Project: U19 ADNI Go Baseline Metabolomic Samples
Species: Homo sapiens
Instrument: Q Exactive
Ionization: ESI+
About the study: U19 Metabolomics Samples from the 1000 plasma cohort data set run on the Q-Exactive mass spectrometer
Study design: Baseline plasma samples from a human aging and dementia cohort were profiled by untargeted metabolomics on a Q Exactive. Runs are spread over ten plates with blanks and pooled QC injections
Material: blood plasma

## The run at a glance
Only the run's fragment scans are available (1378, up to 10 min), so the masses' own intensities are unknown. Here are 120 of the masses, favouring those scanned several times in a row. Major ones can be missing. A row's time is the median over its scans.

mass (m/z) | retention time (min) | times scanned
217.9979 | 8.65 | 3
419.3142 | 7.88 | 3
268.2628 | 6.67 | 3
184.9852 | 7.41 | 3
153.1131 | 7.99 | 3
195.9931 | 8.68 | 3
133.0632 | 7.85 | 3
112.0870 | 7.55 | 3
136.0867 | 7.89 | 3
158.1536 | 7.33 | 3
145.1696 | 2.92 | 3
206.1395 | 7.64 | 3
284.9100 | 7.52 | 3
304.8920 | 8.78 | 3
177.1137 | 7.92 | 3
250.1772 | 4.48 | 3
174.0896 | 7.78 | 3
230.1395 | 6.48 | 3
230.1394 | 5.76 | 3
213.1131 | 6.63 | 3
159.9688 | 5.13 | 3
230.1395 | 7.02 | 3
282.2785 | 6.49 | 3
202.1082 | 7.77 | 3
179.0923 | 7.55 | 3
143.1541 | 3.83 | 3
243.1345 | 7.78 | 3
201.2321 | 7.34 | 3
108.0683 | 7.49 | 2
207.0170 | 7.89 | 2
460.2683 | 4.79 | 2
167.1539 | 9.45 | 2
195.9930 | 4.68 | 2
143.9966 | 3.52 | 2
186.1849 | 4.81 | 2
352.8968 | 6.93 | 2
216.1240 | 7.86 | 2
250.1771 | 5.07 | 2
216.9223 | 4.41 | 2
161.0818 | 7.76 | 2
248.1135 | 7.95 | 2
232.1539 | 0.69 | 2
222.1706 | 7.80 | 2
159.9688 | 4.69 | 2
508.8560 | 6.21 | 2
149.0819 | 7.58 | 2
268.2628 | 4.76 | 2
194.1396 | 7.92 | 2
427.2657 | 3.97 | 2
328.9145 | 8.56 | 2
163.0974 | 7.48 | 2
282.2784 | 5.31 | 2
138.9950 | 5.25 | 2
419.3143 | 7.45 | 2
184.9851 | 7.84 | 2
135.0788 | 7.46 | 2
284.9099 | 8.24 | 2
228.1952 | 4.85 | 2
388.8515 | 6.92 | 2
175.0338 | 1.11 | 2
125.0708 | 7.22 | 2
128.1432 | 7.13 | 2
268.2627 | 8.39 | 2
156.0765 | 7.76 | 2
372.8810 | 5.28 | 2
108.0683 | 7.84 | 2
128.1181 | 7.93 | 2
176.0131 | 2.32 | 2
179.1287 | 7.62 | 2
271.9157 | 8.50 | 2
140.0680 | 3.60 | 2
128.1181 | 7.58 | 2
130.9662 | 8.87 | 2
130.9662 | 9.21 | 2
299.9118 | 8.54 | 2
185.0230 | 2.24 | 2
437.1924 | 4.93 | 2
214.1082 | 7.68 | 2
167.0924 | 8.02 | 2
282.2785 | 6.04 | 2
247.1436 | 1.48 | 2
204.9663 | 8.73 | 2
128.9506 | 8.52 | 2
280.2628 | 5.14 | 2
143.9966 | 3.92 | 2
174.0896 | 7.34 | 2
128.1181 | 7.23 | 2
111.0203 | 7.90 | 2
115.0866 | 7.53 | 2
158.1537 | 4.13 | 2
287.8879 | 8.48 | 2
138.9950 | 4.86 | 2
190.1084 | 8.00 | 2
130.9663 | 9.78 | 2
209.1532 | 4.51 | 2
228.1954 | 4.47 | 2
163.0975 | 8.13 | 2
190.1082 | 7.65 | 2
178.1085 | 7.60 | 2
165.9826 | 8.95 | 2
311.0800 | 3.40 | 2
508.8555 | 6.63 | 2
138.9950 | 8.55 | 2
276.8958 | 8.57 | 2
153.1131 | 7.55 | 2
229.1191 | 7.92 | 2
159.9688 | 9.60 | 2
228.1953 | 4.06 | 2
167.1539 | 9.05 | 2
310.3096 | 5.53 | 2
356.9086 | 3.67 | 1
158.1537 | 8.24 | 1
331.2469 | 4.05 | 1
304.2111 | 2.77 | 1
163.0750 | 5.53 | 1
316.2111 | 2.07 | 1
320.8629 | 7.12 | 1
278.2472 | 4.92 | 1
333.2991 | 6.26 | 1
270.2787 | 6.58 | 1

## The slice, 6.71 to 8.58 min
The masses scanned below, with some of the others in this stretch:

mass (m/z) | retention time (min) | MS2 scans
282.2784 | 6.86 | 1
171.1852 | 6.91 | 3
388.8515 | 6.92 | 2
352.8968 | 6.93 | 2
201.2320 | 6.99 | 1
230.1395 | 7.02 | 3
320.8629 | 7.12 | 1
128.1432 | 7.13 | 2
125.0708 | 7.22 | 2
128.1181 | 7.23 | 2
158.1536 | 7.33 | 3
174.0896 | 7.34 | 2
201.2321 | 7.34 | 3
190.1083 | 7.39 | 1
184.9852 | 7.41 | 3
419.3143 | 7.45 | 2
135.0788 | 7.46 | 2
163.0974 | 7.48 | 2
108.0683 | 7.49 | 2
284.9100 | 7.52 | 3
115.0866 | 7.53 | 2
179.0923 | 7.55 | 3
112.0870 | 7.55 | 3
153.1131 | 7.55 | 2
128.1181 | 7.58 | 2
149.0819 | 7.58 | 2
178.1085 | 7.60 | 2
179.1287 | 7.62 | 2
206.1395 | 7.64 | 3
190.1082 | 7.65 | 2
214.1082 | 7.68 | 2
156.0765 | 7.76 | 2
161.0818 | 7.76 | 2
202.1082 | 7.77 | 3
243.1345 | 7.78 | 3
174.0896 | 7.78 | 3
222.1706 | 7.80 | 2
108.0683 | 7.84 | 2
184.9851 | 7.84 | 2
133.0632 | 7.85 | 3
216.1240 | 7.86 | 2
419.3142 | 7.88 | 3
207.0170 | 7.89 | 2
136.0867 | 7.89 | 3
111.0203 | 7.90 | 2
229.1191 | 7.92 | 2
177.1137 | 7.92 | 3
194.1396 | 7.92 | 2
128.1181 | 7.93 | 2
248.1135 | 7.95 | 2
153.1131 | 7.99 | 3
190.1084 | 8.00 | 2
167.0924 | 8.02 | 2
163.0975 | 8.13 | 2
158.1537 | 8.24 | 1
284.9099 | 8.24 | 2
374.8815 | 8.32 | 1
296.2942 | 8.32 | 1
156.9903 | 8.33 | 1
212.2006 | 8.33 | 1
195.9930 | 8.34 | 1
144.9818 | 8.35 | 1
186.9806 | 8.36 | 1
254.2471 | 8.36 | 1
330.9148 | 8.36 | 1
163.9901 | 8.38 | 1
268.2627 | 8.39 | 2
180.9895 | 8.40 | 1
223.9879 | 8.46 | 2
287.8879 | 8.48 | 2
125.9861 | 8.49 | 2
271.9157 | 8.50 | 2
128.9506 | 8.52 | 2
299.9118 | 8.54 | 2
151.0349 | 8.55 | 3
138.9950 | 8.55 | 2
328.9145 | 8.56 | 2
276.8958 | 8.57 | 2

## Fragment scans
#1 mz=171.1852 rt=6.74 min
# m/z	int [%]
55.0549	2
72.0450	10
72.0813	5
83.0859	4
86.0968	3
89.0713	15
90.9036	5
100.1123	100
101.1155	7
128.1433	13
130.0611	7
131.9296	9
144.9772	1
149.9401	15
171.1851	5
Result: Likely formula C10H22N2 ([M+H]+, ion C10H23N2+). Estimated probability 0.90.
Assigned peaks:
- 171.1851: C10H23N2+ precursor
- 128.1433: C8H18N+ (C2H5N lost)
- 100.1123: C6H14N+ (C4H9N lost)
- 72.0813: C4H10N+ (C6H13N lost)

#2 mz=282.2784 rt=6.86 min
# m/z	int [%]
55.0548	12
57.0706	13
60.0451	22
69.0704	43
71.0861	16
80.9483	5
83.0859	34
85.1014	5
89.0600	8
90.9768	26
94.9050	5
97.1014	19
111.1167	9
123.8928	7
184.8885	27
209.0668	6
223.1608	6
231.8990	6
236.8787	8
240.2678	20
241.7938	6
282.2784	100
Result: Composition C18H36NO+; not identified further. Estimated probability 1.00.
Assigned peaks:
- 282.2784: C18H36NO+ precursor
- 240.2678: C16H34N+ (C2H2O lost)
- 111.1167: C8H15+ (C10H21NO lost)
- 97.1014: C7H13+ (C11H23NO lost)
- 85.1014: C6H13+ (C12H23NO lost)
- 83.0859: C6H11+ (C12H25NO lost)
- 71.0861: C5H11+
- 69.0704: C5H9+
- 60.0451: C2H6NO+
- 57.0706: C4H9+
- 55.0548: C4H7+

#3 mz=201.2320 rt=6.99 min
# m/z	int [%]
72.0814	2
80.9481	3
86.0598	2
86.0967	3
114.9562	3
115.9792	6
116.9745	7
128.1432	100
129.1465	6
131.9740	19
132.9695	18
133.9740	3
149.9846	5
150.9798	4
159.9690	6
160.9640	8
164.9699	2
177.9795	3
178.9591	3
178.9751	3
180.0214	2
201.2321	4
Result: Likely formula C12H28N2 ([M+H]+, ion C12H29N2+). Estimated probability 0.93. Class: Organonitrogen compounds.
Candidates for C12H28N2 [M+H]+, with the chance of each:
- 34% N,N,N',N'-tetraethylbutane-1,4-diamine, CCN(CC)CCCCN(CC)CC
- 66% something else
Assigned peaks:
- 201.2321: C12H29N2+ precursor
- 128.1432: C8H18N+ (C4H11N lost)

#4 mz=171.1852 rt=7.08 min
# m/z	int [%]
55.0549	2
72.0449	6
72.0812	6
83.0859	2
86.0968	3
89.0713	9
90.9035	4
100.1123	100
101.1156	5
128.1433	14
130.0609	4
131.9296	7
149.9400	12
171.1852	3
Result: Likely formula C10H22N2 ([M+H]+, ion C10H23N2+). Estimated probability 0.90.
Assigned peaks:
- 171.1852: C10H23N2+ precursor
- 128.1433: C8H18N+ (C2H5N lost)
- 100.1123: C6H14N+ (C4H9N lost)
- 72.0812: C4H10N+ (C6H13N lost)

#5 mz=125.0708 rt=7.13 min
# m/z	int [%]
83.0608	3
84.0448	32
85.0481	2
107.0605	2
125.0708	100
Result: Composition C6H9N2O+; not identified further. Estimated probability 1.00.
Assigned peaks:
- 125.0708: C6H9N2O+ precursor
- 107.0605: C6H7N2+ (H2O lost)
- 84.0448: C4H6NO+ (C2H3N lost)
- 83.0608: C4H7N2+ (C2H2O lost)

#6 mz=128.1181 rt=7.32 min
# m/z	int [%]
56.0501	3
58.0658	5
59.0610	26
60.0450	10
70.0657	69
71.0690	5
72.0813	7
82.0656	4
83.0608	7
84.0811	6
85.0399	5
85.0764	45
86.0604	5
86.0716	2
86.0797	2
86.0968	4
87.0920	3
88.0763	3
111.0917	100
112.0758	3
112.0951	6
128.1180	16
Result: Composition C6H14N3+; not identified further. Estimated probability 1.00.
Candidates for C6H13N3 [M+H]+, with the chance of each:
- 10% 2-(2-methyl-4,5-dihydroimidazol-1-yl)ethanamine, CC1=NCCN1CCN
- 90% something else
Assigned peaks:
- 128.1180: C6H14N3+ precursor
- 111.0917: C6H11N2+ (NH3 lost)
- 85.0764: C4H9N2+ (C2H5N lost)
- 84.0811: C5H10N+ (CH4N2 lost)
- 83.0608: C4H7N2+ (C2H7N lost)
- 72.0813: C4H10N+ (C2H4N2 lost)
- 70.0657: C4H8N+ (C2H6N2 lost)
- 59.0610: C2H7N2+ (C4H7N lost)
- 58.0658: C3H8N+ (C3H6N2 lost)

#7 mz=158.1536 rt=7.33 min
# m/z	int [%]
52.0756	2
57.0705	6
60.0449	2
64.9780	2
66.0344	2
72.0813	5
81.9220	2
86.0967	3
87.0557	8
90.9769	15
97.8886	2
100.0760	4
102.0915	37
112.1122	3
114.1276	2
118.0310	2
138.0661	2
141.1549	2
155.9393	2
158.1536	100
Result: Likely formula C9H19NO ([M+H]+, ion C9H20NO+). Estimated probability 0.92.
Candidates for C9H19NO [M+H]+, with the chance of each:
- 4% 3-methyl-N-(2-methylpropyl)butanamide, CC(C)CNC(=O)CC(C)C
- 4% N,N-dibutylformamide, CCCCN(C=O)CCCC
- 4% N-(2-methylpropyl)pentanamide, CCCCC(=O)NCC(C)C
- 88% something else
Assigned peaks:
- 158.1536: C9H20NO+ precursor
- 114.1276: C7H16N+ (C2H4O lost)
- 112.1122: C7H14N+ (C2H6O lost)
- 102.0915: C5H12NO+ (C4H8 lost)
- 100.0760: C5H10NO+ (C4H10 lost)
- 86.0967: C5H12N+ (C4H8O lost)
- 72.0813: C4H10N+ (C5H10O lost)
- 60.0449: C2H6NO+ (C7H14 lost)
- 57.0705: C4H9+ (C5H11NO lost)

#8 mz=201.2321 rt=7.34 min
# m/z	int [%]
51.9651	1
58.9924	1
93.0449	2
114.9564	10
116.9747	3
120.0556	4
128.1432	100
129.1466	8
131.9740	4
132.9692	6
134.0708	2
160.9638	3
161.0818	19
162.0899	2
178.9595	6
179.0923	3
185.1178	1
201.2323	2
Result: Likely formula C12H28N2 ([M+H]+, ion C12H29N2+). Estimated probability 0.93. Class: Organonitrogen compounds.
Candidates for C12H28N2 [M+H]+, with the chance of each:
- 28% N,N,N',N'-tetraethylbutane-1,4-diamine, CCN(CC)CCCCN(CC)CC
- 72% something else
Assigned peaks:
- 201.2323: C12H29N2+ precursor
- 128.1432: C8H18N+ (C4H11N lost)

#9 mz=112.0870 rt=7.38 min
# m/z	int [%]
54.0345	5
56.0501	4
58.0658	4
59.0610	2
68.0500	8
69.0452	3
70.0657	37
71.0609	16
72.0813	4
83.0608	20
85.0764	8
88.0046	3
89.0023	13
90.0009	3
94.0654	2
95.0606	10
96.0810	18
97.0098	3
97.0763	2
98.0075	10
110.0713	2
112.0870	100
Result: Composition C5H10N3+; not identified further. Estimated probability 1.00.
Assigned peaks:
- 112.0870: C5H10N3+ precursor
- 95.0606: C5H7N2+ (NH3 lost)
- 85.0764: C4H9N2+ (HCN lost)
- 83.0608: C4H7N2+ (CH3N lost)
- 72.0813: C4H10N+ (CN2 lost)
- 71.0609: C3H7N2+ (C2H3N lost)
- 70.0657: C4H8N+ (CH2N2 lost)
- 69.0452: C3H5N2+ (C2H5N lost)
- 68.0500: C4H6N+ (CH4N2 lost)
- 59.0610: C2H7N2+ (C3H3N lost)
- 58.0658: C3H8N+ (C2H2N2 lost)
- 56.0501: C3H6N+ (C2H4N2 lost)
- 54.0345: C3H4N+ (C2H6N2 lost)

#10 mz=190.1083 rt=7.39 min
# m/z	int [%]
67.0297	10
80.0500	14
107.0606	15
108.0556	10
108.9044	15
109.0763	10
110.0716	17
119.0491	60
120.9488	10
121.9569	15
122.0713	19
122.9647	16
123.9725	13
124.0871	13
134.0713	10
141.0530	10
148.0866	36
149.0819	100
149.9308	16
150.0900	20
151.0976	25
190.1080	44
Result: Composition C9H12N5+; not identified further. Estimated probability 0.96.
Assigned peaks:
- 190.1080: C9H12N5+ precursor
- 151.0976: C7H11N4+ (C2HN lost)
- 150.0900: C7H10N4+•
- 149.0819: C7H9N4+ (C2H3N lost)
- 148.0866: C8H10N3+ (CH2N2 lost)
- 134.0713: C7H8N3+ (C2H4N2 lost)
- 124.0871: C6H10N3+ (C3H2N2 lost)
- 122.0713: C6H8N3+ (C3H4N2 lost)
- 110.0716: C5H8N3+ (C4H4N2 lost)
- 109.0763: C6H9N2+ (C3H3N3 lost)
- 108.0556: C5H6N3+ (C4H6N2 lost)
- 107.0606: C6H7N2+ (C3H5N3 lost)
- 80.0500: C5H6N+ (C4H6N4 lost)
- 67.0297: C3H3N2+ (C6H9N3 lost)

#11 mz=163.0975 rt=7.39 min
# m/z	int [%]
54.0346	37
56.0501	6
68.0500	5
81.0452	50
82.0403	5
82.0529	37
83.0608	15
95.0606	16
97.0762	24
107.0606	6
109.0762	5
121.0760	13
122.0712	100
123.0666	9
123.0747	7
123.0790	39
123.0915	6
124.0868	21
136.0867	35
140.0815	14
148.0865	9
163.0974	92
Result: Composition C8H11N4+; not identified further. Estimated probability 1.00.
Assigned peaks:
- 163.0974: C8H11N4+ precursor
- 136.0867: C7H10N3+ (HCN lost)
- 124.0868: C6H10N3+ (C2HN lost)
- 123.0915: C7H11N2+ (CN2 lost)
- 123.0790: C6H9N3+•
- 123.0666: C5H7N4+ (C3H4 lost)
- 122.0712: C6H8N3+ (C2H3N lost)
- 121.0760: C7H9N2+ (CH2N2 lost)
- 109.0762: C6H9N2+ (C2H2N2 lost)
- 107.0606: C6H7N2+ (C2H4N2 lost)
- 97.0762: C5H9N2+ (C3H2N2 lost)
- 95.0606: C5H7N2+ (C3H4N2 lost)
- 83.0608: C4H7N2+ (C4H4N2 lost)
- 82.0403: C3H4N3+ (C5H7N lost)
- 81.0452: C4H5N2+ (C4H6N2 lost)
- 68.0500: C4H6N+ (C4H5N3 lost)
- 56.0501: C3H6N+ (C5H5N3 lost)
- 54.0346: C3H4N+ (C5H7N3 lost)

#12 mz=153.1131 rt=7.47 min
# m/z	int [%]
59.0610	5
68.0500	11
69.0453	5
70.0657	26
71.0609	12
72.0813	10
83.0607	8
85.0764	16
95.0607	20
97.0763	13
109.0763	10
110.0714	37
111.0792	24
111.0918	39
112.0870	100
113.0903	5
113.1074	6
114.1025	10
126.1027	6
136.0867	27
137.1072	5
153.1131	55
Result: Composition C7H13N4+; not identified further. Estimated probability 1.00.
Assigned peaks:
- 153.1131: C7H13N4+ precursor
- 136.0867: C7H10N3+ (NH3 lost)
- 126.1027: C6H12N3+ (HCN lost)
- 114.1025: C5H12N3+ (C2HN lost)
- 113.1074: C6H13N2+ (CN2 lost)
- 112.0870: C5H10N3+ (C2H3N lost)
- 111.0918: C6H11N2+ (CH2N2 lost)
- 110.0714: C5H8N3+ (C2H5N lost)
- 109.0763: C6H9N2+ (CH4N2 lost)
- 97.0763: C5H9N2+ (C2H4N2 lost)
- 95.0607: C5H7N2+ (C2H6N2 lost)
- 85.0764: C4H9N2+ (C3H4N2 lost)
- 83.0607: C4H7N2+ (C3H6N2 lost)
- 72.0813: C4H10N+ (C3H3N3 lost)
- 71.0609: C3H7N2+ (C4H6N2 lost)
- 70.0657: C4H8N+ (C3H5N3 lost)
- 69.0453: C3H5N2+ (C4H8N2 lost)
- 68.0500: C4H6N+ (C3H7N3 lost)
- 59.0610: C2H7N2+ (C5H6N2 lost)

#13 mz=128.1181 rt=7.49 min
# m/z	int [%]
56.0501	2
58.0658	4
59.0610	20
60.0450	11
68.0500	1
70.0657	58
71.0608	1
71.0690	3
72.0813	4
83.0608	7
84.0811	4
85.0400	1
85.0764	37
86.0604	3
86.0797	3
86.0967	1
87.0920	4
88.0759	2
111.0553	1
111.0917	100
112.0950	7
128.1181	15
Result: Composition C6H14N3+; not identified further. Estimated probability 1.00.
Candidates for C6H13N3 [M+H]+, with the chance of each:
- 10% 2-(2-methyl-4,5-dihydroimidazol-1-yl)ethanamine, CC1=NCCN1CCN
- 90% something else
Assigned peaks:
- 128.1181: C6H14N3+ precursor
- 111.0917: C6H11N2+ (NH3 lost)
- 85.0764: C4H9N2+ (C2H5N lost)
- 84.0811: C5H10N+ (CH4N2 lost)
- 83.0608: C4H7N2+ (C2H7N lost)
- 70.0657: C4H8N+ (C2H6N2 lost)
- 59.0610: C2H7N2+ (C4H7N lost)

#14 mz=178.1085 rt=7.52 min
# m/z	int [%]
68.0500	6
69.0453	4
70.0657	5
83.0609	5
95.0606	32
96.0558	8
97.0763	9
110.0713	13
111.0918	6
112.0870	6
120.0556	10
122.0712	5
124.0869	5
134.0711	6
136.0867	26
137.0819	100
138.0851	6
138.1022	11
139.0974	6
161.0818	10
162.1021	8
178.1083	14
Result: Composition C8H12N5+; not identified further. Estimated probability 1.00.
Assigned peaks:
- 178.1083: C8H12N5+ precursor
- 161.0818: C8H9N4+ (NH3 lost)
- 139.0974: C6H11N4+ (C2HN lost)
- 138.1022: C7H12N3+ (CN2 lost)
- 137.0819: C6H9N4+ (C2H3N lost)
- 136.0867: C7H10N3+ (CH2N2 lost)
- 134.0711: C7H8N3+ (CH4N2 lost)
- 124.0869: C6H10N3+ (C2H2N2 lost)
- 122.0712: C6H8N3+ (C2H4N2 lost)
- 120.0556: C6H6N3+ (C2H6N2 lost)
- 112.0870: C5H10N3+ (C3H2N2 lost)
- 111.0918: C6H11N2+ (C2HN3 lost)
- 110.0713: C5H8N3+ (C3H4N2 lost)
- 97.0763: C5H9N2+ (C3H3N3 lost)
- 96.0558: C4H6N3+ (C4H6N2 lost)
- 95.0606: C5H7N2+ (C3H5N3 lost)
- 83.0609: C4H7N2+ (C4H5N3 lost)
- 70.0657: C4H8N+ (C4H4N4 lost)
- 69.0453: C3H5N2+ (C5H7N3 lost)
- 68.0500: C4H6N+ (C4H6N4 lost)

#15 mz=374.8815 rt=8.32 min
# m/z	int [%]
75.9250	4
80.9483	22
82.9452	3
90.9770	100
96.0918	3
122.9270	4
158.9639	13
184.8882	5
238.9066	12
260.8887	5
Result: Reads as inorganic or metal-containing ion. Estimated probability 0.80.

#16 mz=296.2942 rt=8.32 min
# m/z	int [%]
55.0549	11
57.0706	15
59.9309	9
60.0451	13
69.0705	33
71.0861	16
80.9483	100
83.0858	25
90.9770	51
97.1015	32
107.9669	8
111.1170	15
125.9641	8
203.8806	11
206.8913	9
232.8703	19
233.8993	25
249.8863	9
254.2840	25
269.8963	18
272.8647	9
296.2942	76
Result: Tentative composition C19H38NO+.

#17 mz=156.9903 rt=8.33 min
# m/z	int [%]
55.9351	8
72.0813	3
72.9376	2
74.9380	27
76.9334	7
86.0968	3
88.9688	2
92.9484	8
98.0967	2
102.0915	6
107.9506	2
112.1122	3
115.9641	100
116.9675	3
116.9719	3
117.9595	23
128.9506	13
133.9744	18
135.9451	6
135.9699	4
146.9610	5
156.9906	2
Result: Reads as inorganic or metal-containing ion. Estimated probability 0.80.

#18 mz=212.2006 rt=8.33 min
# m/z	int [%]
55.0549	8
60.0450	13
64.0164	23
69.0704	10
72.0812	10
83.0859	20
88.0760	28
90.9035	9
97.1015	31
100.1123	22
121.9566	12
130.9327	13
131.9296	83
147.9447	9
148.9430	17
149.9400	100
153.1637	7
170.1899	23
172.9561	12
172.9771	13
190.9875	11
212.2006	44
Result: Tentative composition C13H26NO+. Some main peaks are unassigned, so the spectrum may be mixed.

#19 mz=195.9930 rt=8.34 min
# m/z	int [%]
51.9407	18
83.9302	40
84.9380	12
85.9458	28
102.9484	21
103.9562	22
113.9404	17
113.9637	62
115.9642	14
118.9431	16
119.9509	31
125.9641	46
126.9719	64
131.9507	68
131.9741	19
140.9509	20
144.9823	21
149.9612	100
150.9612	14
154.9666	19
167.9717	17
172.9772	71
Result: Reads as inorganic or metal-containing ion. Estimated probability 0.80.

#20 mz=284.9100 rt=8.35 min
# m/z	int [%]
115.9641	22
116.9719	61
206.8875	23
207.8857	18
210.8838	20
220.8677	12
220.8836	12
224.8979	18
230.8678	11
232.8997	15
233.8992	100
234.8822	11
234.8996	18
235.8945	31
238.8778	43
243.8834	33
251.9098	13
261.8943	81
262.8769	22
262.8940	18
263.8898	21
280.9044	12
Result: Reads as inorganic or metal-containing ion. Estimated probability 0.80.

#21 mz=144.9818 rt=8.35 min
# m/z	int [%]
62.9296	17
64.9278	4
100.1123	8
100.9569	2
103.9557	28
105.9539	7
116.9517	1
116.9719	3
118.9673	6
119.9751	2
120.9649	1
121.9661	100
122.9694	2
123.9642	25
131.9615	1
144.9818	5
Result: Reads as inorganic or metal-containing ion. Estimated probability 0.80.

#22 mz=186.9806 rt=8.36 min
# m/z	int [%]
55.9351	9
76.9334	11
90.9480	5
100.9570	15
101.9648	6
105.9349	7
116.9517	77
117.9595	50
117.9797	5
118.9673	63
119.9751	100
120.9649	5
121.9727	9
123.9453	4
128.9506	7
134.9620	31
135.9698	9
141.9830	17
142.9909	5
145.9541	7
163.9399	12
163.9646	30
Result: Reads as inorganic or metal-containing ion. Estimated probability 0.80.

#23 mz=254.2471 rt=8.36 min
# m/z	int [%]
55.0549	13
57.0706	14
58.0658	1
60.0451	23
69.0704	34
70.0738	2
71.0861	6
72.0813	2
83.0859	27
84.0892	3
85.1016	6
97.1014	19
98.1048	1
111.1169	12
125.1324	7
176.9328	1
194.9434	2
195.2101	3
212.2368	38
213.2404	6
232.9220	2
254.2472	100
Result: Likely formula C16H31NO ([M+H]+, ion C16H32NO+). Estimated probability 0.82.
Assigned peaks:
- 254.2472: C16H32NO+ precursor
- 212.2368: C14H30N+ (C2H2O lost)
- 195.2101: C14H27+ (C2H5NO lost)
- 125.1324: C9H17+ (C7H15NO lost)
- 111.1169: C8H15+ (C8H17NO lost)
- 97.1014: C7H13+ (C9H19NO lost)
- 85.1016: C6H13+ (C10H19NO lost)
- 83.0859: C6H11+ (C10H21NO lost)
- 72.0813: C4H10N+ (C12H22O lost)
- 71.0861: C5H11+ (C11H21NO lost)
- 69.0704: C5H9+ (C11H23NO lost)
- 60.0451: C2H6NO+ (C14H26 lost)
- 57.0706: C4H9+ (C12H23NO lost)
- 55.0549: C4H7+ (C12H25NO lost)

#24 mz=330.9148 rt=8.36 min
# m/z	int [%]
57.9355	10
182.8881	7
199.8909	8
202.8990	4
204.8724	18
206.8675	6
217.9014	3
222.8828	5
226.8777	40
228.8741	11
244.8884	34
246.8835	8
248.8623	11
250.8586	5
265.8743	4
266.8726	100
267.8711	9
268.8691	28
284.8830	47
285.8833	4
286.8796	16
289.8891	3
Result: Reads as inorganic or metal-containing ion. Estimated probability 0.80.

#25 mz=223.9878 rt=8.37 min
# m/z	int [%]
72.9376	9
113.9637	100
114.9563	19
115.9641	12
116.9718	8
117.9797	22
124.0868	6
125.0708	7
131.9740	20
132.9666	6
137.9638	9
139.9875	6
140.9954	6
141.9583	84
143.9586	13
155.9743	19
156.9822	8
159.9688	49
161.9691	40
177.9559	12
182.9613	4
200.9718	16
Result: Reads as inorganic or metal-containing ion. Estimated probability 0.80.

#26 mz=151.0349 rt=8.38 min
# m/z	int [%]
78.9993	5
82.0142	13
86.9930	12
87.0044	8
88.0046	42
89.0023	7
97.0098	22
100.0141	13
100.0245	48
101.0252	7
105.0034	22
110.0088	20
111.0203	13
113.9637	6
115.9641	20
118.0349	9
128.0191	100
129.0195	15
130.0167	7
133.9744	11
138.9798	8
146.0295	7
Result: Reads as magnesium adduct ion (MgC5H7N2O2+). This scan alone may not settle the call. Estimated probability 0.77.

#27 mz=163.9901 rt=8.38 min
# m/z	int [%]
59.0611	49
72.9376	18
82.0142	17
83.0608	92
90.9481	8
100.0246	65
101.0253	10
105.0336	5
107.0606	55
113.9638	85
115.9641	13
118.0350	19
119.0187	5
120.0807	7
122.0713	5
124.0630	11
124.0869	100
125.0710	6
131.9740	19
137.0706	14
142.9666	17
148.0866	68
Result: Reads as iron adduct ion (FeC5H6N3+). This scan alone may not settle the call. Estimated probability 0.78.

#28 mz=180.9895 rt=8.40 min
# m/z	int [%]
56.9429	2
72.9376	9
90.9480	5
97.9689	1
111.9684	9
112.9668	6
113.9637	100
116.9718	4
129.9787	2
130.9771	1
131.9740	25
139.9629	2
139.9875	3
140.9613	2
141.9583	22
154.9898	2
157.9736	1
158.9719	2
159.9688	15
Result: Reads as inorganic or metal-containing ion. Estimated probability 0.80.

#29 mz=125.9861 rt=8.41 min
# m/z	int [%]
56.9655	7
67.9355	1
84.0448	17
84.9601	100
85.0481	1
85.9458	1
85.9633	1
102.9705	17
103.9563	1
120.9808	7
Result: Reads as calcium adduct ion (CaC3H4NO2+). Estimated probability 0.65.

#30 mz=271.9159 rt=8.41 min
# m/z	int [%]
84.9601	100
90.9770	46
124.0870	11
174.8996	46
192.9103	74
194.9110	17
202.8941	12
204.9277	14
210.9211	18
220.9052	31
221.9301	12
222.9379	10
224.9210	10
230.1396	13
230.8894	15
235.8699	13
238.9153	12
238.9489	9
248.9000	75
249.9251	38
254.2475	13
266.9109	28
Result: Reads as inorganic or metal-containing ion. Estimated probability 0.80.

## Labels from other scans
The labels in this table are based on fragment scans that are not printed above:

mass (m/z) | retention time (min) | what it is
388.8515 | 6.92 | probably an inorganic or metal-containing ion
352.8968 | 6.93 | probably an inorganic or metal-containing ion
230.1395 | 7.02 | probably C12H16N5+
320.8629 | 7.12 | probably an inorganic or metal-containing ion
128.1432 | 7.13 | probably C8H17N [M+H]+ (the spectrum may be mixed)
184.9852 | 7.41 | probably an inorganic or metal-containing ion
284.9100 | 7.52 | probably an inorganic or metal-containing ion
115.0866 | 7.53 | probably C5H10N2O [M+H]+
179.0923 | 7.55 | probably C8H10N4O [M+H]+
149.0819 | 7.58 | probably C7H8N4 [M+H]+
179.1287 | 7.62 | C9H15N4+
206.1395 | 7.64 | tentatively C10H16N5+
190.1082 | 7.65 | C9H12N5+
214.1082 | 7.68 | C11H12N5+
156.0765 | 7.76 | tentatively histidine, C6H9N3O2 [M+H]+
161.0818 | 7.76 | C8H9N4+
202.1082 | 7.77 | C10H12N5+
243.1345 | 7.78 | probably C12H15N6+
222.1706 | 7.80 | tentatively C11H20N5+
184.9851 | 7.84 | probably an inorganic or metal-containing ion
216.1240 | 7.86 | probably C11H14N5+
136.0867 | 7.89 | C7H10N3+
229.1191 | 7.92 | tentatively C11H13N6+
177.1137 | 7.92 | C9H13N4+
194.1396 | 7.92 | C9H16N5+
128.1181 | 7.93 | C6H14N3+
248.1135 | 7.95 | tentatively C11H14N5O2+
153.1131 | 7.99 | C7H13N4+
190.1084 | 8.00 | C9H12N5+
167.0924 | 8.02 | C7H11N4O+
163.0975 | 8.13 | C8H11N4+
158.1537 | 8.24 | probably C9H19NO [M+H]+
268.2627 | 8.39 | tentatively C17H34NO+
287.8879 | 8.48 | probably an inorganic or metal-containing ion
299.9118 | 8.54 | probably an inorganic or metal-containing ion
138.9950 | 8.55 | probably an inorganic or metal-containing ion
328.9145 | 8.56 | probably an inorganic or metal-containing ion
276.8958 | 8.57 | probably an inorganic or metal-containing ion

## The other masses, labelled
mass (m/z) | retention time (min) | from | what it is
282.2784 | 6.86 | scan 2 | C18H36NO+
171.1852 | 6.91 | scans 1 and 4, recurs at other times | probably C10H22N2 [M+H]+ (perhaps background, or a peak's tail)
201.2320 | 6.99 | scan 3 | probably C12H28N2 [M+H]+
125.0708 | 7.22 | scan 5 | C6H9N2O+
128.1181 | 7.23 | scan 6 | C6H14N3+
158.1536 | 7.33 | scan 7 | probably C9H19NO [M+H]+
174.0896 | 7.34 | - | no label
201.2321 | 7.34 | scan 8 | probably C12H28N2 [M+H]+
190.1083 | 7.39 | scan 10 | C9H12N5+
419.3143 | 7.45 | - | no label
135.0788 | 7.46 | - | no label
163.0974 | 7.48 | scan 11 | C8H11N4+
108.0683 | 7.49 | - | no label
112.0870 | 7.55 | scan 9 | C5H10N3+
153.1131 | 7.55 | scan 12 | C7H13N4+
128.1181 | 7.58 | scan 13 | C6H14N3+
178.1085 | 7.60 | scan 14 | C8H12N5+
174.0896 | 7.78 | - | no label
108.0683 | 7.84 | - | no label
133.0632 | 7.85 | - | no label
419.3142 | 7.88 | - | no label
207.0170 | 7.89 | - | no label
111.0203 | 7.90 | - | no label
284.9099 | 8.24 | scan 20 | probably an inorganic or metal-containing ion
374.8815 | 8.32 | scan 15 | probably an inorganic or metal-containing ion
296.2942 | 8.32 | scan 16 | tentatively C19H38NO+
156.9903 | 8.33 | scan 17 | probably an inorganic or metal-containing ion
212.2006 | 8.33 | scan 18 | tentatively C13H26NO+ (the spectrum may be mixed)
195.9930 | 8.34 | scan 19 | probably an inorganic or metal-containing ion
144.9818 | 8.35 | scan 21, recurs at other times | probably an inorganic or metal-containing ion (perhaps background, or a peak's tail)
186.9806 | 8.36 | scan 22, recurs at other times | probably an inorganic or metal-containing ion (perhaps background, or a peak's tail)
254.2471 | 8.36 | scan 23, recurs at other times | probably C16H31NO [M+H]+ (perhaps background, or a peak's tail)
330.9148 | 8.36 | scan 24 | probably an inorganic or metal-containing ion
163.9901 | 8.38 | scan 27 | probably an iron adduct ion
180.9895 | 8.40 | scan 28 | probably an inorganic or metal-containing ion
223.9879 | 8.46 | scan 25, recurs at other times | probably an inorganic or metal-containing ion (perhaps background, or a peak's tail)
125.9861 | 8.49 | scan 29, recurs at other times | probably a calcium adduct ion (perhaps background, or a peak's tail)
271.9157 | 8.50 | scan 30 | probably an inorganic or metal-containing ion
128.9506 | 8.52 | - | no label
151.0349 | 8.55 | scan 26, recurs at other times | probably a magnesium adduct ion (perhaps background, or a peak's tail)